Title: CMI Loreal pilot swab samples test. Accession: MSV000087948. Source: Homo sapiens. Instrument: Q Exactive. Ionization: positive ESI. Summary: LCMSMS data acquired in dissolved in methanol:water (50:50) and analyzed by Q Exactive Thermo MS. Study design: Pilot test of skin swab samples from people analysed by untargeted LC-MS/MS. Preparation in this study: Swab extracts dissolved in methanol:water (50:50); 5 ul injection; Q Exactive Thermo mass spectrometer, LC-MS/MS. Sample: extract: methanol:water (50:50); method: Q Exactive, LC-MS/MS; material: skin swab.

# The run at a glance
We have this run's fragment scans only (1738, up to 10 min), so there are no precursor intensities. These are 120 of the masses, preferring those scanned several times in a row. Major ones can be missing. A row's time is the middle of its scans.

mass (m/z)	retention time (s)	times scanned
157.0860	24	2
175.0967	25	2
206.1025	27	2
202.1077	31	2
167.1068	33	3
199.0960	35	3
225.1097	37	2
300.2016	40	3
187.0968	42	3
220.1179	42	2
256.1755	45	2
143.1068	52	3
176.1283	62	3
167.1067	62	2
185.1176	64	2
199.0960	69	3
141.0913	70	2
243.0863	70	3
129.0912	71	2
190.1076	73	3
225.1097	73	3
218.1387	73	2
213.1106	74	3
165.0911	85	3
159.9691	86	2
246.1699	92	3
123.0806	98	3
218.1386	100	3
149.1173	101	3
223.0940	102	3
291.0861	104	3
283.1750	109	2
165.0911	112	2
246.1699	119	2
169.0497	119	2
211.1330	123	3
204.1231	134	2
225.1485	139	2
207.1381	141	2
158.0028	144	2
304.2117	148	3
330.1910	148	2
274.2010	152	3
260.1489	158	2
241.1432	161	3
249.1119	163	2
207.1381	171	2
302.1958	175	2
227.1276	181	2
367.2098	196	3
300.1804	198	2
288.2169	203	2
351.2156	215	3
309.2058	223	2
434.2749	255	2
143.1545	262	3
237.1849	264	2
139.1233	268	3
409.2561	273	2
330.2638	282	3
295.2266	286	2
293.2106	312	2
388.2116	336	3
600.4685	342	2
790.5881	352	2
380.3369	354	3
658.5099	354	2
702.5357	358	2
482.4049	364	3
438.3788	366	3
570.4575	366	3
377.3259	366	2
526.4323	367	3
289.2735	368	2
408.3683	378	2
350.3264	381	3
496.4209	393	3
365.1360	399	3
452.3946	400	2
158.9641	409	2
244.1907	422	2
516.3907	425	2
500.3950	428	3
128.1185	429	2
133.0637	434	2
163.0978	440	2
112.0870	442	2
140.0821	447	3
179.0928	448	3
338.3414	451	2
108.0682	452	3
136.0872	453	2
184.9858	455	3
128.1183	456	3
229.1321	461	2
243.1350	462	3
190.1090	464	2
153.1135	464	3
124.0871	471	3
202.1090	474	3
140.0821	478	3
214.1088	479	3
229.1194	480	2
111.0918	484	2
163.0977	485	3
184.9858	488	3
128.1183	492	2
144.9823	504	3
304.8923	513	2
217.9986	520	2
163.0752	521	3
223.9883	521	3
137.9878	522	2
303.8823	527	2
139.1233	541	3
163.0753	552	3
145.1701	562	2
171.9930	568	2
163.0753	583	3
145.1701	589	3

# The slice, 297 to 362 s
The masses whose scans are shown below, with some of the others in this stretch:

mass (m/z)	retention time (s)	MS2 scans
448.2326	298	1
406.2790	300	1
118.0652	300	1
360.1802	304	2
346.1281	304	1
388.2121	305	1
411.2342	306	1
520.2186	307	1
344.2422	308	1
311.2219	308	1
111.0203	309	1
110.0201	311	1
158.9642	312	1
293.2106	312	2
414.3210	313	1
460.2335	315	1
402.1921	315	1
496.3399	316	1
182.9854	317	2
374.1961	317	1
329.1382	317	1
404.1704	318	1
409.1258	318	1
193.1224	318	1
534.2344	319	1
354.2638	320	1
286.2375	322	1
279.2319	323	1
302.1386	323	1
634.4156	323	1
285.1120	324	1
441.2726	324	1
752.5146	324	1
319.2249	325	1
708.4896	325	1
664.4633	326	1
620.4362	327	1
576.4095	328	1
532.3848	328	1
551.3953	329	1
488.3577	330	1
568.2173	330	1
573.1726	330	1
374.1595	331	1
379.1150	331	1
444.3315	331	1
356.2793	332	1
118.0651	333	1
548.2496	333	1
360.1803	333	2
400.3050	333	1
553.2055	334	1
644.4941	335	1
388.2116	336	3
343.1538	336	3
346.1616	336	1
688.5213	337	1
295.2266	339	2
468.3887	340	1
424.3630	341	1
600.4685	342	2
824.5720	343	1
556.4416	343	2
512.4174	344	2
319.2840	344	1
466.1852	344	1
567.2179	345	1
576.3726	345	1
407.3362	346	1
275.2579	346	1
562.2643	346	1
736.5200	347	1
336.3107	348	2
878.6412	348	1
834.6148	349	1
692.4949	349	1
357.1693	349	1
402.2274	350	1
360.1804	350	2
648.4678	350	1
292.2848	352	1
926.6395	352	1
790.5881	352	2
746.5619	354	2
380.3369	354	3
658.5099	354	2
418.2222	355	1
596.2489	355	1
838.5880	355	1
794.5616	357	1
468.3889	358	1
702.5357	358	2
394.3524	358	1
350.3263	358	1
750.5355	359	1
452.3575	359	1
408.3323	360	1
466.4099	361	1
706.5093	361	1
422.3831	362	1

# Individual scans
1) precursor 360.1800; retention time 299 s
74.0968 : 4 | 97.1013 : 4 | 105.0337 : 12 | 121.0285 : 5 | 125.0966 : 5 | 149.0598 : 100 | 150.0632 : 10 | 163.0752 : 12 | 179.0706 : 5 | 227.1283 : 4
Ion formula probably C20H26NO5+.
Peak formulas, by exact mass:
- 227.1283 = C12H19O4+
- 179.0706 = C10H11O3+
- 163.0752 = C10H11O2+
- 149.0598 = C9H9O2+
- 125.0966 = C8H13O+
- 121.0285 = C7H5O2+
- 105.0337 = C7H5O+
- 97.1013 = C7H13+
- 74.0968 = C4H12N+

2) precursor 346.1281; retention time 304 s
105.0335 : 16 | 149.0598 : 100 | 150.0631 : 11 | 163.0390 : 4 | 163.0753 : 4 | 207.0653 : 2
Ion C18H20NO6+, likely [M+NH4]+ of C18H16O6; structure open.
Peak formulas, by exact mass:
- 149.0598 = C9H9O2+
- 105.0335 = C7H5O+

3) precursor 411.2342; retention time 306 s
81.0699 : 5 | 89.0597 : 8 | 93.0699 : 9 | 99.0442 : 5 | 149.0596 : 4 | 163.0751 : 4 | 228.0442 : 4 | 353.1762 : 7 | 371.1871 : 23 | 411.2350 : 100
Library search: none. No formula scored well. Small ions: 99.0442 C5H7O2+, 93.0699 C7H9+, 89.0597 C4H9O2+, 81.0699 C6H9+. Possible markers: 89.0597 (polyethylene glycol unit).

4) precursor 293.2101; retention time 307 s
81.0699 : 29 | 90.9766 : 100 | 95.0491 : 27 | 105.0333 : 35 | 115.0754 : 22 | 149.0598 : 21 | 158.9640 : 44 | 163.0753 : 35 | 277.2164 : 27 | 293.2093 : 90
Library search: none. No formula scored well. Small ions: 115.0754 C6H11O2+, 95.0491 C6H7O+, 81.0699 C6H9+.

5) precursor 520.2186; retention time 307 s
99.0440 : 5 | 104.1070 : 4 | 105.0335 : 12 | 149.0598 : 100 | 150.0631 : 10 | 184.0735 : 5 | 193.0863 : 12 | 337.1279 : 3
Ion C26H34NO10+, likely [M+NH4]+ of C26H30O10; structure open. Class: Benzene and substituted derivatives.
Peak formulas, by exact mass:
- 193.0863 = C11H13O3+
- 149.0598 = C9H9O2+
- 105.0335 = C7H5O+
- 99.0440 = C5H7O2+
Ranked candidates for C26H30O10 [M+NH4]+:
- 0.23 O=C(CCC(=O)OCCOCCOC(=O)c1ccccc1)OCCOCCOC(=O)c1ccccc1 (in silico)
- 0.77 not listed

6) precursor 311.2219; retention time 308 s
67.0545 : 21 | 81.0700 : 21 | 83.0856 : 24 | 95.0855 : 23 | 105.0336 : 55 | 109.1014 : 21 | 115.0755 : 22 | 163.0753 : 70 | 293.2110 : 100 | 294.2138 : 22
The ion is C18H31O4+.
Peak formulas, by exact mass:
- 293.2110 = C18H29O3+ loss of H2O
- 163.0753 = C10H11O2+
- 115.0755 = C6H11O2+
- 109.1014 = C8H13+
- 105.0336 = C7H5O+
- 95.0855 = C7H11+
- 83.0856 = C6H11+
- 81.0700 = C6H9+
- 67.0545 = C5H7+

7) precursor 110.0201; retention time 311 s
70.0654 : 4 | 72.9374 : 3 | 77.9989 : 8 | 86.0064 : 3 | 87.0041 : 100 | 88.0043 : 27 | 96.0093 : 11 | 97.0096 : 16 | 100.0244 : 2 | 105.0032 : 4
Likely inorganic or metal-containing ion.

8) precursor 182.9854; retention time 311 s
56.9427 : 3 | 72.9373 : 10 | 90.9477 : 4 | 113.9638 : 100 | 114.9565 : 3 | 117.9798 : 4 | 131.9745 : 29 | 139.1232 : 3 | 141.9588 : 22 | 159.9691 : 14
Likely inorganic or metal-containing ion.

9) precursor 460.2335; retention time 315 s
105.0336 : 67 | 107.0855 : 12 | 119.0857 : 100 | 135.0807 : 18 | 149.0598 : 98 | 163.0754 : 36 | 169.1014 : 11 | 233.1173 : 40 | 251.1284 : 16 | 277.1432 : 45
Ion C25H34NO7+, likely [M+NH4]+ of C25H30O7; structure open.
Peak formulas, by exact mass:
- 277.1432 = C16H21O4+
- 251.1284 = C14H19O4+
- 233.1173 = C14H17O3+
- 169.1014 = C13H13+
- 163.0754 = C10H11O2+
- 149.0598 = C9H9O2+
- 135.0807 = C9H11O+
- 119.0857 = C9H11+
- 107.0855 = C8H11+
- 105.0336 = C7H5O+

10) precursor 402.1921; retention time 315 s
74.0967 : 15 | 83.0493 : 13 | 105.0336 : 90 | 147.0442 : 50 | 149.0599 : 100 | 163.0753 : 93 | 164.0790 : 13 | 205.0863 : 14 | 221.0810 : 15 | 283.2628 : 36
Ion C22H28NO6+, likely [M+NH4]+ of C22H24O6; structure open.
Peak formulas, by exact mass:
- 221.0810 = C12H13O4+
- 205.0863 = C12H13O3+
- 163.0753 = C10H11O2+
- 149.0599 = C9H9O2+
- 147.0442 = C9H7O2+
- 105.0336 = C7H5O+
- 83.0493 = C5H7O+

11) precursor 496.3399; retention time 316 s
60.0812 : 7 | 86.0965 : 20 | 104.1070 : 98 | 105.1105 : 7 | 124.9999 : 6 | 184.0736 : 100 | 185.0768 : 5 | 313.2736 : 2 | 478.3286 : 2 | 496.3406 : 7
LPC 16:0, C24H50NO7P, [M+H]+; lysophosphatidylcholine by its class-specific fragments.
Peak formulas, by exact mass:
- 496.3406 = C24H51NO7P+ precursor
- 184.0736 = C5H15NO4P+
- 124.9999 = C2H6O4P+
- 104.1070 = C5H14NO+
- 86.0965 = C5H12N+
- 60.0812 = C3H10N+

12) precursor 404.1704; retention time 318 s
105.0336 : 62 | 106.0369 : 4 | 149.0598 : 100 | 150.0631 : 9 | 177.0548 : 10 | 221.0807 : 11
Ion C21H26NO7+, likely [M+NH4]+ of C21H22O7; structure open.
Peak formulas, by exact mass:
- 221.0807 = C12H13O4+
- 177.0548 = C10H9O3+
- 149.0598 = C9H9O2+
- 105.0336 = C7H5O+
Ranked candidates for C21H22O7 [M+NH4]+:
- 0.44 O=C(OCCOCCOCCOC(=O)c1ccccc1)C(=O)c1ccccc1
- 0.08 CC(OC(=O)c1ccccc1)C(=O)OCCOCCOC(=O)c1ccccc1 (in silico)
- 0.48 not listed

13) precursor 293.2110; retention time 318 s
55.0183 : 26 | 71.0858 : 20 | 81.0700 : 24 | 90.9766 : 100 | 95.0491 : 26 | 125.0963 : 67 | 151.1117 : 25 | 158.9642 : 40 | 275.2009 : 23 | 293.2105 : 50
The ion is C18H29O3+.
Peak formulas, by exact mass:
- 293.2105 = C18H29O3+ precursor
- 275.2009 = C18H27O2+ loss of H2O
- 151.1117 = C10H15O+
- 125.0963 = C8H13O+
- 95.0491 = C6H7O+
- 81.0700 = C6H9+
- 71.0858 = C5H11+
- 55.0183 = C3H3O+

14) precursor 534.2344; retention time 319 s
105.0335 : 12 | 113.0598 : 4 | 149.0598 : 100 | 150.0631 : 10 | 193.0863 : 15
Ion C27H36NO10+, likely [M+NH4]+ of C27H32O10; structure open. Class: Benzene and substituted derivatives.
Peak formulas, by exact mass:
- 193.0863 = C11H13O3+
- 149.0598 = C9H9O2+
- 113.0598 = C6H9O2+
- 105.0335 = C7H5O+
Ranked candidates for C27H32O10 [M+NH4]+:
- 0.20 O=C(CCCC(=O)OCCOCCOC(=O)c1ccccc1)OCCOCCOC(=O)c1ccccc1 (in silico)
- 0.80 not listed

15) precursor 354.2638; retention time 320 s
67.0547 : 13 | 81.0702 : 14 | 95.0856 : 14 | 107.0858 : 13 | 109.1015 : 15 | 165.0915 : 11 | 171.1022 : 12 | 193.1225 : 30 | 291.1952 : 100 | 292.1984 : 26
Ion C20H36NO4+, likely [M+NH4]+ of C20H32O4; structure open.
Peak formulas, by exact mass:
- 291.1952 = C18H27O3+
- 193.1225 = C12H17O2+
- 171.1022 = C9H15O3+
- 165.0915 = C10H13O2+
- 109.1015 = C8H13+
- 107.0858 = C8H11+
- 95.0856 = C7H11+
- 81.0702 = C6H9+
- 67.0547 = C5H7+
Ranked candidates for C20H32O4 [M+NH4]+:
- 0.11 CCCCCc1ccc(C(=O)CCCCCCCC(=O)OCC)o1 (in silico)
- 0.89 not listed

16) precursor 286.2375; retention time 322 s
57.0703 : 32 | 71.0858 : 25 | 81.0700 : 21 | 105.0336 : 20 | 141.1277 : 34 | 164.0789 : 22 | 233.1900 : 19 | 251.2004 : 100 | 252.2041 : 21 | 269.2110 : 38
The ion is C16H32NO3+.
Peak formulas, by exact mass:
- 269.2110 = C16H29O3+ loss of NH3
- 251.2004 = C16H27O2+ loss of H2O + NH3
- 233.1900 = C16H25O+ loss of 2 H2O + NH3
- 141.1277 = C9H17O+
- 105.0336 = C7H5O+
- 81.0700 = C6H9+
- 71.0858 = C5H11+
- 57.0703 = C4H9+

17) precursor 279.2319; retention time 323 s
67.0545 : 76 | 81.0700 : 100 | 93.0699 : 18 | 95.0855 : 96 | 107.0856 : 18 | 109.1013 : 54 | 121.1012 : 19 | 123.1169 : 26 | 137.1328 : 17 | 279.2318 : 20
The ion is C18H31O2+.
Peak formulas, by exact mass:
- 279.2318 = C18H31O2+ precursor
- 137.1328 = C10H17+
- 123.1169 = C9H15+
- 121.1012 = C9H13+
- 109.1013 = C8H13+
- 107.0856 = C8H11+
- 95.0855 = C7H11+
- 93.0699 = C7H9+
- 81.0700 = C6H9+
- 67.0545 = C5H7+

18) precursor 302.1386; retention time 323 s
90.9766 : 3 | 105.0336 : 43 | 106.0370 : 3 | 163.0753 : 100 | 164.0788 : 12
Likely CC(COC(=O)c1ccccc1)OC(=O)c1ccccc1 (C17H16O4, [M+NH4]+).
Peak formulas, by exact mass:
- 163.0753 = C10H11O2+
- 105.0336 = C7H5O+ benzoyl
Ranked candidates for C17H16O4 [M+NH4]+:
- 0.81 CC(COC(=O)c1ccccc1)OC(=O)c1ccccc1
- 0.19 not listed

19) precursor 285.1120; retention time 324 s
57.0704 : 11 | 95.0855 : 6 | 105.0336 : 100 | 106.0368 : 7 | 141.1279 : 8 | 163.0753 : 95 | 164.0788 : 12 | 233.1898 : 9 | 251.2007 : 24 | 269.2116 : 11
Comes out with scan 18, and the two masses fit one molecule, C17H16O4, as [M+NH4]+ there and [M+H]+ here. Tentatively CC(COC(=O)c1ccccc1)OC(=O)c1ccccc1 (C17H16O4, [M+H]+).
Peak formulas, by exact mass:
- 163.0753 = C10H11O2+
- 105.0336 = C7H5O+
- 95.0855 = C7H11+
- 57.0704 = C4H9+
Ranked candidates for C17H16O4 [M+H]+:
- 0.64 CC(COC(=O)c1ccccc1)OC(=O)c1ccccc1
- 0.14 3-benzoyloxypropyl benzoate, O=C(OCCCOC(=O)c1ccccc1)c1ccccc1
- 0.22 not listed

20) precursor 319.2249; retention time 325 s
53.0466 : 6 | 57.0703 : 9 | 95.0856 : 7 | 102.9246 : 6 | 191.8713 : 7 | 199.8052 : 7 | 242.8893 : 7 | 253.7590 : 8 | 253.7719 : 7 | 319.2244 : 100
Ion formula probably C18H32NaO3+. This ion alone may not settle the call.

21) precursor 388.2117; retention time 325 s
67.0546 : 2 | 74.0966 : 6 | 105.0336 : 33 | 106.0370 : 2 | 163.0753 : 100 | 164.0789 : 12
The ion is C22H30NO5+.
Peak formulas, by exact mass:
- 163.0753 = C10H11O2+
- 105.0336 = C7H5O+
- 74.0966 = C4H12N+

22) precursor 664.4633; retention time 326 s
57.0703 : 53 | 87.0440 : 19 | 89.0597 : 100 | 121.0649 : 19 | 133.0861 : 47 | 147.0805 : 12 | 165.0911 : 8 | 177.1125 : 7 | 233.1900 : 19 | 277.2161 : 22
Ion C34H66NO11+, likely [M+NH4]+ of C34H62O11; structure open.
Peak formulas, by exact mass:
- 277.2161 = C18H29O2+
- 233.1900 = C16H25O+
- 177.1125 = C8H17O4+
- 165.0911 = C10H13O2+
- 147.0805 = C10H11O+
- 133.0861 = C6H13O3+
- 121.0649 = C8H9O+
- 89.0597 = C4H9O2+
- 87.0440 = C4H7O2+
- 57.0703 = C4H9+
Ranked candidates for C34H62O11 [M+NH4]+:
- 0.48 Oxtoxynol-10, CC(C)(C)CC(C)(C)c1ccc(OCCOCCOCCOCCOCCOCCOCCOCCOCCOCCO)cc1
- 0.10 CCCCCCCCc1ccc(OCCOCCOCCOCCOCCOCCOCCOCCOCCOCCO)cc1
- 0.42 not listed

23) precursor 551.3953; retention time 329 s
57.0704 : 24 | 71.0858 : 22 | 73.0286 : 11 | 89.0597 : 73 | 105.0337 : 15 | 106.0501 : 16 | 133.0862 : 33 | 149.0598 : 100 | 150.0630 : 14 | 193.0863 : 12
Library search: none. Candidate ion formulas, none certain: C32H55O7+ 0.23. Small ions: 133.0862 C6H13O3+, 106.0501 C3H8NO3+, 89.0597 C4H9O2+, 73.0286 C3H5O2+, 71.0858 C5H11+, 57.0704 C4H9+. Possible markers: 133.0862 (polyethylene glycol unit), 89.0597 (polyethylene glycol unit).

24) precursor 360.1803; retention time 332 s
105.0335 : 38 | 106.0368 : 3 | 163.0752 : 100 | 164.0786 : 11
[M+NH4]+ of C20H22O5; probably Di(propylene glycol) dibenzoate, CC(COCC(C)OC(=O)c1ccccc1)OC(=O)c1ccccc1 or a near isomer.
Peak formulas, by exact mass:
- 163.0752 = C10H11O2+
- 105.0335 = C7H5O+
Ranked candidates for C20H22O5 [M+NH4]+:
- 0.43 Di(propylene glycol) dibenzoate, CC(COCC(C)OC(=O)c1ccccc1)OC(=O)c1ccccc1
- 0.14 2-(2-benzoyloxypropoxy)propyl benzoate, CC(COC(=O)c1ccccc1)OCC(C)OC(=O)c1ccccc1
- 0.06 2-(1-benzoyloxypropan-2-yloxy)propyl benzoate, CC(COC(=O)c1ccccc1)OC(C)COC(=O)c1ccccc1
- 0.04 3-(3-benzoyloxypropoxy)propyl benzoate, O=C(OCCCOCCCOC(=O)c1ccccc1)c1ccccc1
- 0.33 not listed

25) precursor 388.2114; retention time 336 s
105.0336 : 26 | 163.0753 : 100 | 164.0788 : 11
Ion formula probably C22H30NO5+.
Peak formulas, by exact mass:
- 163.0753 = C10H11O2+
- 105.0336 = C7H5O+

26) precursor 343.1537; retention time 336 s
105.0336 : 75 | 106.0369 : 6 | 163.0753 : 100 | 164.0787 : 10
Tentatively Di(propylene glycol) dibenzoate, CC(COCC(C)OC(=O)c1ccccc1)OC(=O)c1ccccc1 (C20H22O5, [M+H]+).
Peak formulas, by exact mass:
- 163.0753 = C10H11O2+
- 105.0336 = C7H5O+
Ranked candidates for C20H22O5 [M+H]+:
- 0.61 Di(propylene glycol) dibenzoate, CC(COCC(C)OC(=O)c1ccccc1)OC(=O)c1ccccc1
- 0.11 2-(2-benzoyloxypropoxy)propyl benzoate, CC(COC(=O)c1ccccc1)OCC(C)OC(=O)c1ccccc1
- 0.10 3-(3-benzoyloxypropoxy)propyl benzoate, O=C(OCCCOCCCOC(=O)c1ccccc1)c1ccccc1
- 0.09 2-(1-benzoyloxypropan-2-yloxy)propyl benzoate, CC(COC(=O)c1ccccc1)OC(C)COC(=O)c1ccccc1
- 0.09 not listed

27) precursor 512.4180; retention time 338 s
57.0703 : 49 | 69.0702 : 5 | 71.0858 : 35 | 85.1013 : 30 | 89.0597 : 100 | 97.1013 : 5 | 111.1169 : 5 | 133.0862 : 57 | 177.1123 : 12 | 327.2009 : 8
Tentatively Dodecylheptaglycol, CCCCCCCCCCCCOCCOCCOCCOCCOCCOCCOCCO or a related isomer (C26H54O8, [M+NH4]+).
Peak formulas, by exact mass:
- 327.2009 = C14H31O8+
- 177.1123 = C8H17O4+
- 133.0862 = C6H13O3+
- 111.1169 = C8H15+
- 97.1013 = C7H13+
- 89.0597 = C4H9O2+
- 85.1013 = C6H13+
- 71.0858 = C5H11+
- 69.0702 = C5H9+
- 57.0703 = C4H9+

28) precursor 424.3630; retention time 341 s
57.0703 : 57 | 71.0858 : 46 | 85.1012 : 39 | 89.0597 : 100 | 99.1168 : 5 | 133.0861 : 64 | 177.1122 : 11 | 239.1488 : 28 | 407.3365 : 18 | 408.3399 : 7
Tentatively Laureth-5, CCCCCCCCCCCCOCCOCCOCCOCCOCCO or a related isomer (C22H46O6, [M+NH4]+). Class: Organooxygen compounds.
Peak formulas, by exact mass:
- 407.3365 = C22H47O6+ loss of NH3
- 239.1488 = C10H23O6+
- 99.1168 = C7H15+
- 85.1012 = C6H13+
- 71.0858 = C5H11+
- 57.0703 = C4H9+

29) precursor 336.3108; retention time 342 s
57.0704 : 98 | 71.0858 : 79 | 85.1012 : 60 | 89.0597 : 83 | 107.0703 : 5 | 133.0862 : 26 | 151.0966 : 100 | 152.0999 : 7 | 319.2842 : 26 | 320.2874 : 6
[M+NH4]+ of C18H38O4; probably Triethylene Glycol Monododecyl Ether, CCCCCCCCCCCCOCCOCCOCCO or a near isomer. Class: Organooxygen compounds.
Peak formulas, by exact mass:
- 319.2842 = C18H39O4+ loss of NH3
- 151.0966 = C6H15O4+
- 107.0703 = C4H11O3+
- 85.1012 = C6H13+
- 71.0858 = C5H11+
- 57.0704 = C4H9+

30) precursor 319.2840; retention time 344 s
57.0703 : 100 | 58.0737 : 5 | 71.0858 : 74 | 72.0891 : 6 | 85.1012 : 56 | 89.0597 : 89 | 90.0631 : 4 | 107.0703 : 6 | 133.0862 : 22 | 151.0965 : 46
Appears at about the same time as scan 29, and the two masses fit one molecule, C18H38O4, as [M+NH4]+ there and [M+H]+ here. [M+H]+, C18H38O4, CCCCCCCCCCCCOCCOCCOCCO, Triethylene Glycol Monododecyl Ether [level 2] Chain, branch and double-bond positions are not determined.
Peak formulas, by exact mass:
- 151.0965 = C6H15O4+
- 107.0703 = C4H11O3+
- 85.1012 = C6H13+
- 71.0858 = C5H11+
- 57.0703 = C4H9+

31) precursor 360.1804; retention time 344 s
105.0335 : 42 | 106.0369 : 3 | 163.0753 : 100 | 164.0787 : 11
[M+NH4]+ of C20H22O5; probably Di(propylene glycol) dibenzoate, CC(COCC(C)OC(=O)c1ccccc1)OC(=O)c1ccccc1 or a near isomer.
Peak formulas, by exact mass:
- 163.0753 = C10H11O2+
- 105.0335 = C7H5O+
Ranked candidates for C20H22O5 [M+NH4]+:
- 0.43 Di(propylene glycol) dibenzoate, CC(COCC(C)OC(=O)c1ccccc1)OC(=O)c1ccccc1
- 0.14 2-(2-benzoyloxypropoxy)propyl benzoate, CC(COC(=O)c1ccccc1)OCC(C)OC(=O)c1ccccc1
- 0.06 2-(1-benzoyloxypropan-2-yloxy)propyl benzoate, CC(COC(=O)c1ccccc1)OC(C)COC(=O)c1ccccc1
- 0.04 3-(3-benzoyloxypropoxy)propyl benzoate, O=C(OCCCOCCCOC(=O)c1ccccc1)c1ccccc1
- 0.33 not listed

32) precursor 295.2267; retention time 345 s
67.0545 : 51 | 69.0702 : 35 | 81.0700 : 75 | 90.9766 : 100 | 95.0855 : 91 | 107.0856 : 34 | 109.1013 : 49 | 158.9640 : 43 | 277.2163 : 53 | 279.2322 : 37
Ion C18H31O3+, likely [M+H]+ of C18H30O3; structure open.
Peak formulas, by exact mass:
- 277.2163 = C18H29O2+ loss of H2O
- 109.1013 = C8H13+
- 107.0856 = C8H11+
- 95.0855 = C7H11+
- 81.0700 = C6H9+
- 69.0702 = C5H9+
- 67.0545 = C5H7+

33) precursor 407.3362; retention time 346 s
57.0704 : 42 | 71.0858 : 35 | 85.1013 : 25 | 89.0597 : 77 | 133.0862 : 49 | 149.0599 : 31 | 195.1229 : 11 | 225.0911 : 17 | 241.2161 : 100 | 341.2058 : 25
Elutes with scan 28, and together they fit one molecule, C22H46O6, as [M+NH4]+ there and [M+H]+ here. That would make the ion C22H47O6+.
Peak formulas, by exact mass:
- 195.1229 = C8H19O5+
- 85.1013 = C6H13+
- 71.0858 = C5H11+
- 57.0704 = C4H9+

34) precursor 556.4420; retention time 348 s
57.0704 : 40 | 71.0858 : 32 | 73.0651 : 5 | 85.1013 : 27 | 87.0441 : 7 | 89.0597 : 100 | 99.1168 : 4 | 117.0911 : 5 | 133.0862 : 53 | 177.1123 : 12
[M+NH4]+ of C28H58O9; probably Octaethylene glycol monododecyl ether, CCCCCCCCCCCCOCCOCCOCCOCCOCCOCCOCCOCCO or a near isomer.
Peak formulas, by exact mass:
- 177.1123 = C8H17O4+
- 133.0862 = C6H13O3+
- 117.0911 = C6H13O2+
- 89.0597 = C4H9O2+
- 87.0441 = C4H7O2+
- 85.1013 = C6H13+
- 73.0651 = C4H9O+
- 71.0858 = C5H11+
- 57.0704 = C4H9+

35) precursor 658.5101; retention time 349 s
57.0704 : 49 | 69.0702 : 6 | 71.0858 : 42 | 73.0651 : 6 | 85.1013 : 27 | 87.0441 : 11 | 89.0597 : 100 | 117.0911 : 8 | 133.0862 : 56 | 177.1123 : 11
Tentatively C13-Alcohol-10-ethoxylate, CCCCCCCCCCCCCOCCOCCOCCOCCOCCOCCOCCOCCOCCOCCO or a related isomer (C33H68O11, [M+NH4]+). Class: Organooxygen compounds.
Peak formulas, by exact mass:
- 177.1123 = C8H17O4+
- 133.0862 = C6H13O3+
- 117.0911 = C6H13O2+
- 89.0597 = C4H9O2+
- 87.0441 = C4H7O2+
- 85.1013 = C6H13+
- 73.0651 = C4H9O+
- 71.0858 = C5H11+
- 69.0702 = C5H9+
- 57.0704 = C4H9+
Ranked candidates for C33H68O11 [M+NH4]+:
- 0.38 C13-Alcohol-10-ethoxylate, CCCCCCCCCCCCCOCCOCCOCCOCCOCCOCCOCCOCCOCCOCCO
- 0.04 CC(C)CCCCCCCCCCOCCOCCOCCOCCOCCOCCOCCOCCOCCOCCO
- 0.58 not listed

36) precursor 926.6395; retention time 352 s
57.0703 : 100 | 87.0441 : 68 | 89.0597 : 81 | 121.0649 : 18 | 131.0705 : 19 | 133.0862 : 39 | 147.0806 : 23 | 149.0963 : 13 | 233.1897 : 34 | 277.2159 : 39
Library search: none. No formula scored well. Small ions: 149.0963 C10H13O+, 133.0862 C6H13O3+, 131.0705 C6H11O3+, 121.0649 C8H9O+, 89.0597 C4H9O2+, 87.0441 C4H7O2+, 57.0703 C4H9+. Possible markers: 133.0862 (polyethylene glycol unit), 89.0597 (polyethylene glycol unit).

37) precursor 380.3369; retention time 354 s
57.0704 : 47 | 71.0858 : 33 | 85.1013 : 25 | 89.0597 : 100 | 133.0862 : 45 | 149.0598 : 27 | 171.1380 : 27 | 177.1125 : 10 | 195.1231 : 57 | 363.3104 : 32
[M+NH4]+ of C20H42O5; probably 3,6,9,12-Tetraoxatetracosan-1-ol, CCCCCCCCCCCCOCCOCCOCCOCCO or a near isomer.
Peak formulas, by exact mass:
- 363.3104 = C20H43O5+ loss of NH3
- 195.1231 = C8H19O5+
- 171.1380 = C10H19O2+
- 85.1013 = C6H13+
- 71.0858 = C5H11+
- 57.0704 = C4H9+

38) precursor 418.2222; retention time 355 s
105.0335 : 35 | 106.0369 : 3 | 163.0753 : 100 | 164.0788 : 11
Ion C23H32NO6+, likely [M+NH4]+ of C23H28O6; structure open.
Peak formulas, by exact mass:
- 163.0753 = C10H11O2+
- 105.0335 = C7H5O+
Ranked candidates for C23H28O6 [M+NH4]+:
- 0.49 2-[2-(2-benzoyloxypropoxy)propoxy]propyl benzoate, CC(COC(=O)c1ccccc1)OCC(C)OCC(C)OC(=O)c1ccccc1
- 0.06 3-[3-(3-benzoyloxypropoxy)propoxy]propyl benzoate, O=C(OCCCOCCCOCCCOC(=O)c1ccccc1)c1ccccc1
- 0.03 CC(COC(=O)c1ccccc1)OCC(C)OC(C)COC(=O)c1ccccc1 (in silico)
- 0.42 not listed

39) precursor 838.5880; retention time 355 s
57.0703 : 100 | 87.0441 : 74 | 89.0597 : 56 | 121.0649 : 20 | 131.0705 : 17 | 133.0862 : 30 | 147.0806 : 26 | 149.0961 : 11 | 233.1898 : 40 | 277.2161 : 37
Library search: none. No formula scored well. Small ions: 149.0961 C10H13O+, 133.0862 C6H13O3+, 131.0705 C6H11O3+, 121.0649 C8H9O+, 89.0597 C4H9O2+, 87.0441 C4H7O2+, 57.0703 C4H9+. Possible markers: 133.0862 (polyethylene glycol unit), 89.0597 (polyethylene glycol unit).

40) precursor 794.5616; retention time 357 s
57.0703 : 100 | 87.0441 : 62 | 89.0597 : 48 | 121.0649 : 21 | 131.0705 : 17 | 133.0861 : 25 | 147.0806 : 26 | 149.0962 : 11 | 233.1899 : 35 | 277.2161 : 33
Ion C41H80NO13+, likely [M+NH4]+ of C41H76O13; structure open.
Peak formulas, by exact mass:
- 277.2161 = C18H29O2+
- 233.1899 = C16H25O+
- 149.0962 = C10H13O+
- 147.0806 = C10H11O+
- 133.0861 = C6H13O3+
- 131.0705 = C6H11O3+
- 121.0649 = C8H9O+
- 89.0597 = C4H9O2+
- 87.0441 = C4H7O2+
- 57.0703 = C4H9+

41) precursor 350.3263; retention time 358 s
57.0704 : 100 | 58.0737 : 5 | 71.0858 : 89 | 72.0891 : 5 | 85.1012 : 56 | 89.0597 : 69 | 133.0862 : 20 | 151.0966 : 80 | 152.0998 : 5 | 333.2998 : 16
Tentatively 2-[2-(2-tridecoxyethoxy)ethoxy]ethanol, CCCCCCCCCCCCCOCCOCCOCCO or a related isomer (C19H40O4, [M+NH4]+).
Peak formulas, by exact mass:
- 333.2998 = C19H41O4+ loss of NH3
- 151.0966 = C6H15O4+
- 85.1012 = C6H13+
- 71.0858 = C5H11+
- 57.0704 = C4H9+

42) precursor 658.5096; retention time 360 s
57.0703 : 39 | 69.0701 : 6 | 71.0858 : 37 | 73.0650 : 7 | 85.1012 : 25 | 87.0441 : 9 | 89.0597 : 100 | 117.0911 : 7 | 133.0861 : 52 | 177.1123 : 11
Tentatively C13-Alcohol-10-ethoxylate, CCCCCCCCCCCCCOCCOCCOCCOCCOCCOCCOCCOCCOCCOCCO or a related isomer (C33H68O11, [M+NH4]+).
Peak formulas, by exact mass:
- 177.1123 = C8H17O4+
- 133.0861 = C6H13O3+
- 117.0911 = C6H13O2+
- 89.0597 = C4H9O2+
- 87.0441 = C4H7O2+
- 85.1012 = C6H13+
- 73.0650 = C4H9O+
- 71.0858 = C5H11+
- 69.0701 = C5H9+
- 57.0703 = C4H9+
Ranked candidates for C33H68O11 [M+NH4]+:
- 0.38 C13-Alcohol-10-ethoxylate, CCCCCCCCCCCCCOCCOCCOCCOCCOCCOCCOCCOCCOCCOCCO
- 0.04 CC(C)CCCCCCCCCCOCCOCCOCCOCCOCCOCCOCCOCCOCCOCCO
- 0.58 not listed

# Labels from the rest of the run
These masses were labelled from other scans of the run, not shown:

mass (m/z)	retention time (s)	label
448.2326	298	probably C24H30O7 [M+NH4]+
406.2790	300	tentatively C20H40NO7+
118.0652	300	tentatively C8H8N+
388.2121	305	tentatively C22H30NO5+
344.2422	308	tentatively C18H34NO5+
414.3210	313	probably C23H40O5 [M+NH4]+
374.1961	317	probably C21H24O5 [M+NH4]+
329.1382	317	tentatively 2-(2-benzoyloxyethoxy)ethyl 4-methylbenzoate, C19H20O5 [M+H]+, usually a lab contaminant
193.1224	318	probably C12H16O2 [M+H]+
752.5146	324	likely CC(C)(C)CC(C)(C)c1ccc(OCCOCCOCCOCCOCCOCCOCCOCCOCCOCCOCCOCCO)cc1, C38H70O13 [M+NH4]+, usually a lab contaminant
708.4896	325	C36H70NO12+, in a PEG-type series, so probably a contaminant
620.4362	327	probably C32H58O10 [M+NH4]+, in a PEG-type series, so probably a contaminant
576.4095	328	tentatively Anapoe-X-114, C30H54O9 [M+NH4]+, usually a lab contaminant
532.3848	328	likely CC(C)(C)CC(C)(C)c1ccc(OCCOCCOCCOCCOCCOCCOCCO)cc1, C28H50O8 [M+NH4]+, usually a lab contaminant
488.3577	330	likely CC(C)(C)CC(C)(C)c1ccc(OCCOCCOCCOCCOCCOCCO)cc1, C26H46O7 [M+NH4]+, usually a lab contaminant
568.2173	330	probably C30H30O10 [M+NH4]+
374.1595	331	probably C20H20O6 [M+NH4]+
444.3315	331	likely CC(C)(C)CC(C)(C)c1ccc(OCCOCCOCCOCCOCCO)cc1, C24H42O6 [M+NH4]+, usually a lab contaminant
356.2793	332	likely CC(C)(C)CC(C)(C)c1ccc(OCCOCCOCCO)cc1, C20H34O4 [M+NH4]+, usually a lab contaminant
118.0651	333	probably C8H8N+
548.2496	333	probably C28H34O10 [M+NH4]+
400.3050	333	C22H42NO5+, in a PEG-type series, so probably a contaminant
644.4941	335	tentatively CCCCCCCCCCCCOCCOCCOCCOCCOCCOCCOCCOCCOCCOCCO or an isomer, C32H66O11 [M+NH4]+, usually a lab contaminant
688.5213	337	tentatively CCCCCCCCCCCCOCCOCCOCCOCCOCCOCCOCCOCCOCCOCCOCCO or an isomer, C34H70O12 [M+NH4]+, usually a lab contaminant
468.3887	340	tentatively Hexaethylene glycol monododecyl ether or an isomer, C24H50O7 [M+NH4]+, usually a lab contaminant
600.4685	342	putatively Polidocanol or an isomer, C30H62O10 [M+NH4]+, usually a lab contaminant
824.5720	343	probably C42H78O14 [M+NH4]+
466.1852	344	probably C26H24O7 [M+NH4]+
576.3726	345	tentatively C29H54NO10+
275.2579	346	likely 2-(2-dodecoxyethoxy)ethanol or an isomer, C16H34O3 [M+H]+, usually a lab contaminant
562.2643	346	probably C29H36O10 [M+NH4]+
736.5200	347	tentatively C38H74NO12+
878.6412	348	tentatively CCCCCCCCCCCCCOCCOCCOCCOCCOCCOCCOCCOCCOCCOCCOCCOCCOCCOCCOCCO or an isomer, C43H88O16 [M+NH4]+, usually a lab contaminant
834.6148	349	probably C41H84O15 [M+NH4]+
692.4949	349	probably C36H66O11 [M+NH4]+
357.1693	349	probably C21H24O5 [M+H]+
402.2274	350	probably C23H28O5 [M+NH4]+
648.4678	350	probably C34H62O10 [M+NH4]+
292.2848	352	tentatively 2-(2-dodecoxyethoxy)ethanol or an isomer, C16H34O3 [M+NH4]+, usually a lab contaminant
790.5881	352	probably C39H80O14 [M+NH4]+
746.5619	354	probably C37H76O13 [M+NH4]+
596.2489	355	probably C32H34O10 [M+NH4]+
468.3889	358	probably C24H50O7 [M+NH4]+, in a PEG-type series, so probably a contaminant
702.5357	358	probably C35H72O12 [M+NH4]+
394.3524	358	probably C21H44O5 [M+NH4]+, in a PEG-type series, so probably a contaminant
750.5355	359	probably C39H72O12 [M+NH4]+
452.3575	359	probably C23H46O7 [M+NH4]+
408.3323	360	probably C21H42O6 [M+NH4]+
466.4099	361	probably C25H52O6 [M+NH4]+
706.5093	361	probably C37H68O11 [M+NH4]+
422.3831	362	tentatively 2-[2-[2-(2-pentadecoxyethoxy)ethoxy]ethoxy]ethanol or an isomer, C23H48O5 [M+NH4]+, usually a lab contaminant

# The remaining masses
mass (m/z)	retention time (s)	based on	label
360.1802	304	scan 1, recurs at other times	tentatively C20H26NO5+ (perhaps background, or a peak's tail)
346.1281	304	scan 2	probably C18H16O6 [M+NH4]+
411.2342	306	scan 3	unassigned
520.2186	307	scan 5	probably C26H30O10 [M+NH4]+
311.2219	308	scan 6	C18H31O4+
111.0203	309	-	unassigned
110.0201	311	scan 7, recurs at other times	probably an inorganic or metal-containing ion (perhaps background, or a peak's tail)
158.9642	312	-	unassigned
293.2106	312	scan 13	C18H29O3+
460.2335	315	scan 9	probably C25H30O7 [M+NH4]+
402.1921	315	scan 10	probably C22H24O6 [M+NH4]+
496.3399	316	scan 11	LPC 16:0, C24H50NO7P [M+H]+
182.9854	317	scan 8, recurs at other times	probably an inorganic or metal-containing ion (perhaps background, or a peak's tail)
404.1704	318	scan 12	probably C21H22O7 [M+NH4]+
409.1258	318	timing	probably [M+Na]+ of the molecule that gives 404.1704 (C21H22O7)
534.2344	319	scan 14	probably C27H32O10 [M+NH4]+
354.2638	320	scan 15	probably C20H32O4 [M+NH4]+
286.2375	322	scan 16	C16H32NO3+
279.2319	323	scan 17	C18H31O2+
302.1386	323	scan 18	likely CC(COC(=O)c1ccccc1)OC(=O)c1ccccc1, C17H16O4 [M+NH4]+, usually a lab contaminant
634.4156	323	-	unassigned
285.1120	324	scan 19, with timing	probably [M+H]+ of the molecule that gives 302.1386 (likely CC(COC(=O)c1ccccc1)OC(=O)c1ccccc1), usually a lab contaminant
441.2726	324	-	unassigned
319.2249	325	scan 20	tentatively C18H32NaO3+
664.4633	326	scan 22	probably C34H62O11 [M+NH4]+, in a PEG-type series, so probably a contaminant
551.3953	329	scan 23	unassigned
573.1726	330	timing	probably [M+Na]+ of the molecule that gives 568.2173 (C30H30O10)
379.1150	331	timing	probably [M+Na]+ of the molecule that gives 374.1595 (C20H20O6)
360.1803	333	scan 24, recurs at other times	likely Di(propylene glycol) dibenzoate or an isomer, C20H22O5 [M+NH4]+, usually a lab contaminant (perhaps background, or a peak's tail)
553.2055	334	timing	probably [M+Na]+ of the molecule that gives 548.2496 (C28H34O10)
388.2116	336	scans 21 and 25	C22H30NO5+
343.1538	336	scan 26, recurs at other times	tentatively Di(propylene glycol) dibenzoate, C20H22O5 [M+H]+, usually a lab contaminant (perhaps background, or a peak's tail)
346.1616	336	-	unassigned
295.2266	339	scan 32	probably C18H30O3 [M+H]+
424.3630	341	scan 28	tentatively Laureth-5 or an isomer, C22H46O6 [M+NH4]+, usually a lab contaminant
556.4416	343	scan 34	likely Octaethylene glycol monododecyl ether or an isomer, C28H58O9 [M+NH4]+, usually a lab contaminant
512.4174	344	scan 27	tentatively Dodecylheptaglycol or an isomer, C26H54O8 [M+NH4]+, usually a lab contaminant
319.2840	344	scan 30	putatively Triethylene Glycol Monododecyl Ether or an isomer, C18H38O4 [M+H]+, usually a lab contaminant
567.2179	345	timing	probably [M+Na]+ of the molecule that gives 562.2643 (C29H36O10)
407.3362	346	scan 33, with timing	probably [M+H]+ of the molecule that gives 424.3630 (tentatively Laureth-5 or an isomer), usually a lab contaminant
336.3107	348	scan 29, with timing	probably [M+NH4]+ of the molecule that gives 319.2840 (putatively Triethylene Glycol Monododecyl Ether or an isomer), usually a lab contaminant
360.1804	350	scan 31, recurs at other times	likely Di(propylene glycol) dibenzoate or an isomer, C20H22O5 [M+NH4]+, usually a lab contaminant (perhaps background, or a peak's tail)
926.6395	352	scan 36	unassigned
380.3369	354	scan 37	likely 3,6,9,12-Tetraoxatetracosan-1-ol or an isomer, C20H42O5 [M+NH4]+, usually a lab contaminant
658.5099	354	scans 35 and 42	tentatively C13-Alcohol-10-ethoxylate or an isomer, C33H68O11 [M+NH4]+, usually a lab contaminant
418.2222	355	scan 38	probably C23H28O6 [M+NH4]+
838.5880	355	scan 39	unassigned
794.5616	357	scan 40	probably C41H76O13 [M+NH4]+
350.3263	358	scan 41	tentatively 2-[2-(2-tridecoxyethoxy)ethoxy]ethanol or an isomer, C19H40O4 [M+NH4]+, usually a lab contaminant

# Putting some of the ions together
- At 318 s, 2 masses probably come from one molecule, C21H22O7: 404.1704 [M+NH4]+ and 409.1258 [M+Na]+.
- At 323 s, 2 masses probably come from one molecule, likely CC(COC(=O)c1ccccc1)OC(=O)c1ccccc1 (C17H16O4), usually a lab contaminant: 302.1386 [M+NH4]+ and 285.1120 [M+H]+.
- At 330 s, 2 masses probably come from one molecule, C30H30O10: 568.2173 [M+NH4]+ and 573.1726 [M+Na]+.
- At 331 s, 2 masses probably come from one molecule, C20H20O6: 374.1595 [M+NH4]+ and 379.1150 [M+Na]+.
- At 333 s, 2 masses probably come from one molecule, C28H34O10: 548.2496 [M+NH4]+ and 553.2055 [M+Na]+.
- At 341 s, 2 masses probably come from one molecule, tentatively Laureth-5 or an isomer (C22H46O6), usually a lab contaminant: 424.3630 [M+NH4]+ and 407.3362 [M+H]+.
- At 344 s, 2 masses probably come from one molecule, putatively Triethylene Glycol Monododecyl Ether or an isomer (C18H38O4), usually a lab contaminant: 319.2840 [M+H]+ and 336.3107 [M+NH4]+.
- At 346 s, 2 masses probably come from one molecule, C29H36O10: 562.2643 [M+NH4]+ and 567.2179 [M+Na]+.